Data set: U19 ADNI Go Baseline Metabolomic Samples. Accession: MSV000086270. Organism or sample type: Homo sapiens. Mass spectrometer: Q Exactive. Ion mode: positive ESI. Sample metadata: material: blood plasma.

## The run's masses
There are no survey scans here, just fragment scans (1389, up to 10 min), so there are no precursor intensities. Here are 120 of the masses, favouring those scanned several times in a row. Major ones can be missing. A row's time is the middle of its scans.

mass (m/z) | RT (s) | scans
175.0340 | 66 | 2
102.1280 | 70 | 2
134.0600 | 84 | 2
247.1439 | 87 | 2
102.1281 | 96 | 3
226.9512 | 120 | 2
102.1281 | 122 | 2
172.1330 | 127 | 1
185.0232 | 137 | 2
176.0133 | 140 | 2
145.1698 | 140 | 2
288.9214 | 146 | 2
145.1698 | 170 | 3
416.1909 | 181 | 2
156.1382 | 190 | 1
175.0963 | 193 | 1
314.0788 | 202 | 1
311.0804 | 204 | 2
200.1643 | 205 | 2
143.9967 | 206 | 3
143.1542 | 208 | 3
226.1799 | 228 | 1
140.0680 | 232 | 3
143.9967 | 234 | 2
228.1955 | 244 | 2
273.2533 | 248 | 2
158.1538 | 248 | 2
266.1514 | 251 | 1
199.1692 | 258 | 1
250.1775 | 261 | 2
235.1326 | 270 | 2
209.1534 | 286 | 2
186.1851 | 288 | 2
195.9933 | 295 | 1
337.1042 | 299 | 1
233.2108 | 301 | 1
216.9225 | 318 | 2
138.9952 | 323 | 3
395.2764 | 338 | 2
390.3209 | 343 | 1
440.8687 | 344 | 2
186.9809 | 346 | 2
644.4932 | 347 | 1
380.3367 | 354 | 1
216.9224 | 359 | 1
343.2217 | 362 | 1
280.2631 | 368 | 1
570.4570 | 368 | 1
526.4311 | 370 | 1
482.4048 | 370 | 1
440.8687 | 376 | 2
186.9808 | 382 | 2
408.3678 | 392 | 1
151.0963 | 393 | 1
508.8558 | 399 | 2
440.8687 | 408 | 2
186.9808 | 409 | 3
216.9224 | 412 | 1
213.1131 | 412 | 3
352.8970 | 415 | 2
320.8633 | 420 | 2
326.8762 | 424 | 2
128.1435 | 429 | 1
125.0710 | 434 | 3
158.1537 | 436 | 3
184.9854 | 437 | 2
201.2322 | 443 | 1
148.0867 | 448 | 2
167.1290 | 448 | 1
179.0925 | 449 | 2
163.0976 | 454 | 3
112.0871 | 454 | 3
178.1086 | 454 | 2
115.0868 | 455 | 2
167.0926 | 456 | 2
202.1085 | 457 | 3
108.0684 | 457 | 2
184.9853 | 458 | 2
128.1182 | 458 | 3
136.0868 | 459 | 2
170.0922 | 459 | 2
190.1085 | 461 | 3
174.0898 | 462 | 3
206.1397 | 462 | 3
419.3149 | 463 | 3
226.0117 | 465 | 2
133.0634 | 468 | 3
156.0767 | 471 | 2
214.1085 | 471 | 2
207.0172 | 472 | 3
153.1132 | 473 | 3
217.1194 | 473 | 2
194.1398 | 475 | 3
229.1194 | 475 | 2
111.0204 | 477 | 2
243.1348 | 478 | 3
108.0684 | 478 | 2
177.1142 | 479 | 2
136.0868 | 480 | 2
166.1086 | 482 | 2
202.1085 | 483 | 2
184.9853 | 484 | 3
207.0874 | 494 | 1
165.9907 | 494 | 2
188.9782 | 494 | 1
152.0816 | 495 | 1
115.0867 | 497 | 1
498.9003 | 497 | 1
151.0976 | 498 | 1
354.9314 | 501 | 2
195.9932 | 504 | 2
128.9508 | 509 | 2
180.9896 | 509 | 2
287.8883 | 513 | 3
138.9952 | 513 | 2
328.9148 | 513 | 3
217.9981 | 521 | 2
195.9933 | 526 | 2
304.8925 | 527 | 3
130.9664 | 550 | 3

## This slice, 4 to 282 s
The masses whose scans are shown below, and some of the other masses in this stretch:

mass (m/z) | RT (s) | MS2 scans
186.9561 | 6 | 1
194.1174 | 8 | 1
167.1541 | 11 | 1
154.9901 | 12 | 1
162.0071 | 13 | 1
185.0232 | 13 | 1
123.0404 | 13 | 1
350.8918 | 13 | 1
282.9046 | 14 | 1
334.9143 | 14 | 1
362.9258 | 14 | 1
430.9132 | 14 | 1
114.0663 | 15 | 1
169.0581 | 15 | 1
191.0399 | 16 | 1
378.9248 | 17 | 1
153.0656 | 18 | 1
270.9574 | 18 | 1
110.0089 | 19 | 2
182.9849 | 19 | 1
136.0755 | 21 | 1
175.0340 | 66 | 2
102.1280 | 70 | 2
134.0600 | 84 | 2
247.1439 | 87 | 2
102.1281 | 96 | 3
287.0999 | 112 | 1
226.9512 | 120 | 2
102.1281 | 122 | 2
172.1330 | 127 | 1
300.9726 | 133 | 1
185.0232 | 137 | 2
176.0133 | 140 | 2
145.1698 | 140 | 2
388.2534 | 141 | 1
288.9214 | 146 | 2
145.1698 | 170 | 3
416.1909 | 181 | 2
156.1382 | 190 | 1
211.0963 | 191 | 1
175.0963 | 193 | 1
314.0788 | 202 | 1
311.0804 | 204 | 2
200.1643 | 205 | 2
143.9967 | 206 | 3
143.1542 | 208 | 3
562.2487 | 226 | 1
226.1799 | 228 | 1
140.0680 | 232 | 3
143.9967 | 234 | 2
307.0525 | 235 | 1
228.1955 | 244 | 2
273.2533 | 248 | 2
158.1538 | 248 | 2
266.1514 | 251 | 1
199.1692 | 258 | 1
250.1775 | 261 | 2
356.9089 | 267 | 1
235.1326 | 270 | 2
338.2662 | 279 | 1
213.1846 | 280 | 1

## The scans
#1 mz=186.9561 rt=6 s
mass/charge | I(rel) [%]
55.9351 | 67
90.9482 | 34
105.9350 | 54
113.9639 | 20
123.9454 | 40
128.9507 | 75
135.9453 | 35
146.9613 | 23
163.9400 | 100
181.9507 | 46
Likely inorganic or metal-containing ion. Estimated probability 0.80.

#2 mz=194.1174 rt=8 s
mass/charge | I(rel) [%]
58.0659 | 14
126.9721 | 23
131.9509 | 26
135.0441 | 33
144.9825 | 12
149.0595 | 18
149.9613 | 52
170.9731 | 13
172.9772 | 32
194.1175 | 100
The ion is C11H16NO2+. This scan alone may not settle the call. Some main peaks are unassigned, so the spectrum may be mixed.

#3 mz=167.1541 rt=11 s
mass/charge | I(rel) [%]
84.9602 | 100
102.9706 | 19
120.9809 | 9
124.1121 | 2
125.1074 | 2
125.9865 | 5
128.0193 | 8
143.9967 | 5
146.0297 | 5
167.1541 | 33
Ion formula probably C10H19N2+. The call may need more than this one scan. Some main peaks are unassigned, so the spectrum may be mixed.

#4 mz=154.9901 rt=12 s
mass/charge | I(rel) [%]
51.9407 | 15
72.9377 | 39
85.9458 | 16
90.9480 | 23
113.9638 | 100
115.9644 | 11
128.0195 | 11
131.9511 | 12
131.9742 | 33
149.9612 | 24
Likely inorganic or metal-containing ion. Estimated probability 0.80.

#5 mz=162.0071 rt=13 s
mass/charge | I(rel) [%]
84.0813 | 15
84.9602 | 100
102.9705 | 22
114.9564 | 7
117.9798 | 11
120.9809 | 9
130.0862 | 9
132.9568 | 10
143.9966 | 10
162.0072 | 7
Likely inorganic or metal-containing ion. Estimated probability 0.80.

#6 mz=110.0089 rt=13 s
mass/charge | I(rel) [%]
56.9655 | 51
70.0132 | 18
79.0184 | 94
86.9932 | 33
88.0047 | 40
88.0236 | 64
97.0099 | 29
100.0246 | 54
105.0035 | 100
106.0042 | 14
Reads as magnesium adduct ion (MgC3H4NO2+). Estimated probability 0.71.

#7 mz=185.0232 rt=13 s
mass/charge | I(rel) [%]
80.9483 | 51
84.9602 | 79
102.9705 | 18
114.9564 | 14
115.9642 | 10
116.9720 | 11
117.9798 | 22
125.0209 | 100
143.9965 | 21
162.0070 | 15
Likely inorganic or metal-containing ion. Estimated probability 0.80.

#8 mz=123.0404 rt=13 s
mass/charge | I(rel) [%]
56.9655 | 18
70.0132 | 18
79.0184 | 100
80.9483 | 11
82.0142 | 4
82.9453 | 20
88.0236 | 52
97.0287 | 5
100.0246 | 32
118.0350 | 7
Reads as magnesium adduct ion (MgC4H7N2O+). This scan alone may not settle the call. Estimated probability 0.85.

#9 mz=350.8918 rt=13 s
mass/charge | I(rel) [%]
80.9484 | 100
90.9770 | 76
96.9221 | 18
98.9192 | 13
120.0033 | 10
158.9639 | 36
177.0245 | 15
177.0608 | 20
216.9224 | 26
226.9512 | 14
Likely inorganic or metal-containing ion. Estimated probability 0.80.

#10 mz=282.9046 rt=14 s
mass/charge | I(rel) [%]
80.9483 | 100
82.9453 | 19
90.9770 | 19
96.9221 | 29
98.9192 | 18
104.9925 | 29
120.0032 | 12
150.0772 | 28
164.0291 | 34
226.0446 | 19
Likely inorganic or metal-containing ion. This scan alone may not settle the call. Estimated probability 0.78.

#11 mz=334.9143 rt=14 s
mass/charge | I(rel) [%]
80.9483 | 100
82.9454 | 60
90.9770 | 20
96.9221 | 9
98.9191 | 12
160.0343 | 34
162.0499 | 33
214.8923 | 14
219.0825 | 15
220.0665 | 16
Likely inorganic or metal-containing ion. This scan alone may not settle the call. Estimated probability 0.78.

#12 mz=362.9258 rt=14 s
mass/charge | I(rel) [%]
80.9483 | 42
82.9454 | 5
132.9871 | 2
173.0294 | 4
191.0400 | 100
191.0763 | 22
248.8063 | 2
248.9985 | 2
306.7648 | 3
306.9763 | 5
Likely salt cluster ion. This scan alone may not settle the call. Estimated probability 0.78.

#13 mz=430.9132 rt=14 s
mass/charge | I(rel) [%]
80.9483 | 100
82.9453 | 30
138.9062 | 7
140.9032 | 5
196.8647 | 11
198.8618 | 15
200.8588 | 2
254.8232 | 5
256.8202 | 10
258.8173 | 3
Likely salt cluster ion. Estimated probability 0.80.

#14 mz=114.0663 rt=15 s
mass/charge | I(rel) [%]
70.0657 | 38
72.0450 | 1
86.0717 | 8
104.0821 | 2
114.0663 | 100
The ion is C4H8N3O+.

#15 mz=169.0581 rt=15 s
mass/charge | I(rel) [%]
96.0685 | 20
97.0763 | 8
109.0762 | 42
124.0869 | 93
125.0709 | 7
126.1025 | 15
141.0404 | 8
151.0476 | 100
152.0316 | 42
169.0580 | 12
Glutamine, NC(=O)CCC(N)C(=O)O; C5H10N2O3, [M+Na]+. No standard was run. Estimated probability 0.94.
Ranked candidates for C5H10N2O3 [M+Na]+: Glutamine, NC(=O)CCC(N)C(=O)O 0.94 | none of these 0.06
Annotated peaks: m/z 169.0580 precursor | m/z 152.0316 C5H7NNaO3+ loss of NH3 | m/z 151.0476 C5H8N2NaO2+ loss of H2O

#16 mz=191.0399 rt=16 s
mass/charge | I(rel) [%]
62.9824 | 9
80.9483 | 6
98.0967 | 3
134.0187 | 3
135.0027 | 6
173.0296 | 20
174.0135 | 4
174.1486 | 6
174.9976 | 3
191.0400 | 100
Appears at about the same time as scan 15, and the two masses fit one molecule, C5H10N2O3, as [M+Na]+ there and [M+2Na-H]+ here. Without that clue: Mass differences fit NH3 to 174.0135, H2O to 173.0296.

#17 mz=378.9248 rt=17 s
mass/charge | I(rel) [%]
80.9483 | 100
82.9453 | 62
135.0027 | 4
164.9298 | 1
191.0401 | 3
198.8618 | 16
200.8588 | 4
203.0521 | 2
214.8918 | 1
Likely inorganic or metal-containing ion. Estimated probability 0.80.

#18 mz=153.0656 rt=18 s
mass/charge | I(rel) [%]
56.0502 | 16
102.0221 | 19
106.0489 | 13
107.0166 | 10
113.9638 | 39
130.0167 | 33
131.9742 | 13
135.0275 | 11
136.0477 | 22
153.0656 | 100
Ion formula probably C7H9N2O2+.

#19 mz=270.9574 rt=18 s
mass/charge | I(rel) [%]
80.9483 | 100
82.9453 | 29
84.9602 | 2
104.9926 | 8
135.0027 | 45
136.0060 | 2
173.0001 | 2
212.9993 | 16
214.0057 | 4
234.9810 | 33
Likely inorganic or metal-containing ion. This scan alone may not settle the call. Estimated probability 0.78.

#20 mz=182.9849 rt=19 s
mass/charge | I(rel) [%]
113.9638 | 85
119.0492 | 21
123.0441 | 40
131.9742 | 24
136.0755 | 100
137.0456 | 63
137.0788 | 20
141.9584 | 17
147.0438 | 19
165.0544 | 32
Reads as iron adduct ion (FeC5H7N2O2+). This scan alone may not settle the call. Estimated probability 0.76.

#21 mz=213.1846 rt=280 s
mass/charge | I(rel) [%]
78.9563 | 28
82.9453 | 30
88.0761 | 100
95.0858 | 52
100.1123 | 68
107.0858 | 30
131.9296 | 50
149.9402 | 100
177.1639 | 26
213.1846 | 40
C13H25O2+; most likely C13H24O2 as [M+H]+. No structure assigned. Some main peaks are unassigned, so the spectrum may be mixed.

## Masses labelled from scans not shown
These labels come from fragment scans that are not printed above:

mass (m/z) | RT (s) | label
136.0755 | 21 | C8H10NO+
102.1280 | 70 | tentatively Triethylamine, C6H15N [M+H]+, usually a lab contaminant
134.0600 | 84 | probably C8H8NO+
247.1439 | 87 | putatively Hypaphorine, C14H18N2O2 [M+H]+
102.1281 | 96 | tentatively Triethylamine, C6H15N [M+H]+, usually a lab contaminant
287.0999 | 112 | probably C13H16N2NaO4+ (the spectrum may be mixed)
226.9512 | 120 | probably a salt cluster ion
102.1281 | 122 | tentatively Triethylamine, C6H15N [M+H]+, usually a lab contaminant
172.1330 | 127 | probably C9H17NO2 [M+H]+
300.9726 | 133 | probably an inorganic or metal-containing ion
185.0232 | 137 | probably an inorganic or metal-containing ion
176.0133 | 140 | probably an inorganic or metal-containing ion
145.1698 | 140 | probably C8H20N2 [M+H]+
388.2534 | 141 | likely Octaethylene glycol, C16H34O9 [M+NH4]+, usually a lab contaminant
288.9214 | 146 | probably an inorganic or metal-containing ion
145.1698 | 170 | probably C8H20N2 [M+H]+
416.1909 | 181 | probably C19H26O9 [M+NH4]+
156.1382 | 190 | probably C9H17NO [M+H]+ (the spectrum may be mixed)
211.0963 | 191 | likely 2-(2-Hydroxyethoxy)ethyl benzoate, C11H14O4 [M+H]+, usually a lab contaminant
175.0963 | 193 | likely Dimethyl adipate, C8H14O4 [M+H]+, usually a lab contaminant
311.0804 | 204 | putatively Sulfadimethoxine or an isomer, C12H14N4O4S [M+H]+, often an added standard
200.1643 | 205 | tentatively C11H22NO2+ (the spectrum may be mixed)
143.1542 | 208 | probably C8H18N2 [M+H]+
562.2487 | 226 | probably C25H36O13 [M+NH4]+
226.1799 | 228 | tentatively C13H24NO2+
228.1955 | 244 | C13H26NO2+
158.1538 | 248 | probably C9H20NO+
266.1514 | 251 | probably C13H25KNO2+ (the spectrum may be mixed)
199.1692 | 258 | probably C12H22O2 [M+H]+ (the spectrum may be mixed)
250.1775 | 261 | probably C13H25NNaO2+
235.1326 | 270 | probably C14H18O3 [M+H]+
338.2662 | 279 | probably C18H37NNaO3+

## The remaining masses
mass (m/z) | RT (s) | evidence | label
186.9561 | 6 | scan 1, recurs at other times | probably an inorganic or metal-containing ion (perhaps background, or a peak's tail)
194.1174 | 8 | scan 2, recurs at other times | probably C11H16NO2+ (the spectrum may be mixed) (perhaps background, or a peak's tail)
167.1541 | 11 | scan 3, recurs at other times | tentatively C10H19N2+ (the spectrum may be mixed) (perhaps background, or a peak's tail)
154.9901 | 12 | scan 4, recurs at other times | probably an inorganic or metal-containing ion (perhaps background, or a peak's tail)
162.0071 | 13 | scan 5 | probably an inorganic or metal-containing ion
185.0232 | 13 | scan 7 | probably an inorganic or metal-containing ion
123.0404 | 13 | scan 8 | probably a magnesium adduct ion
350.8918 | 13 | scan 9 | probably an inorganic or metal-containing ion
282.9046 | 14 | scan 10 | probably an inorganic or metal-containing ion
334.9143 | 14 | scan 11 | probably an inorganic or metal-containing ion
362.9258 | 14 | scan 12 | probably a salt cluster ion
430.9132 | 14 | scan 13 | probably a salt cluster ion
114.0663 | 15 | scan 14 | probably C4H8N3O+
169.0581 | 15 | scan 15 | Glutamine, C5H10N2O3 [M+Na]+
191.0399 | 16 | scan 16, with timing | probably [M+2Na-H]+ of the molecule that gives 169.0581 (Glutamine)
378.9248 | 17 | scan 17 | probably an inorganic or metal-containing ion
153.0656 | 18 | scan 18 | tentatively C7H9N2O2+
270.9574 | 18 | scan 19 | probably an inorganic or metal-containing ion
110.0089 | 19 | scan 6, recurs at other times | probably a magnesium adduct ion (perhaps background, or a peak's tail)
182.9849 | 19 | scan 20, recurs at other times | probably an iron adduct ion (perhaps background, or a peak's tail)
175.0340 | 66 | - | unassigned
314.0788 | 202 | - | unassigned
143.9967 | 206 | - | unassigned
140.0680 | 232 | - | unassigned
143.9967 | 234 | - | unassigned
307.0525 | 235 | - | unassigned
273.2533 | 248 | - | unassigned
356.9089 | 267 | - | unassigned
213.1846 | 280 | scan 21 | probably C13H24O2 [M+H]+ (the spectrum may be mixed)

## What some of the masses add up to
- At 15 s, 2 masses probably come from one molecule, Glutamine (C5H10N2O3): 169.0581 [M+Na]+ and 191.0399 [M+2Na-H]+.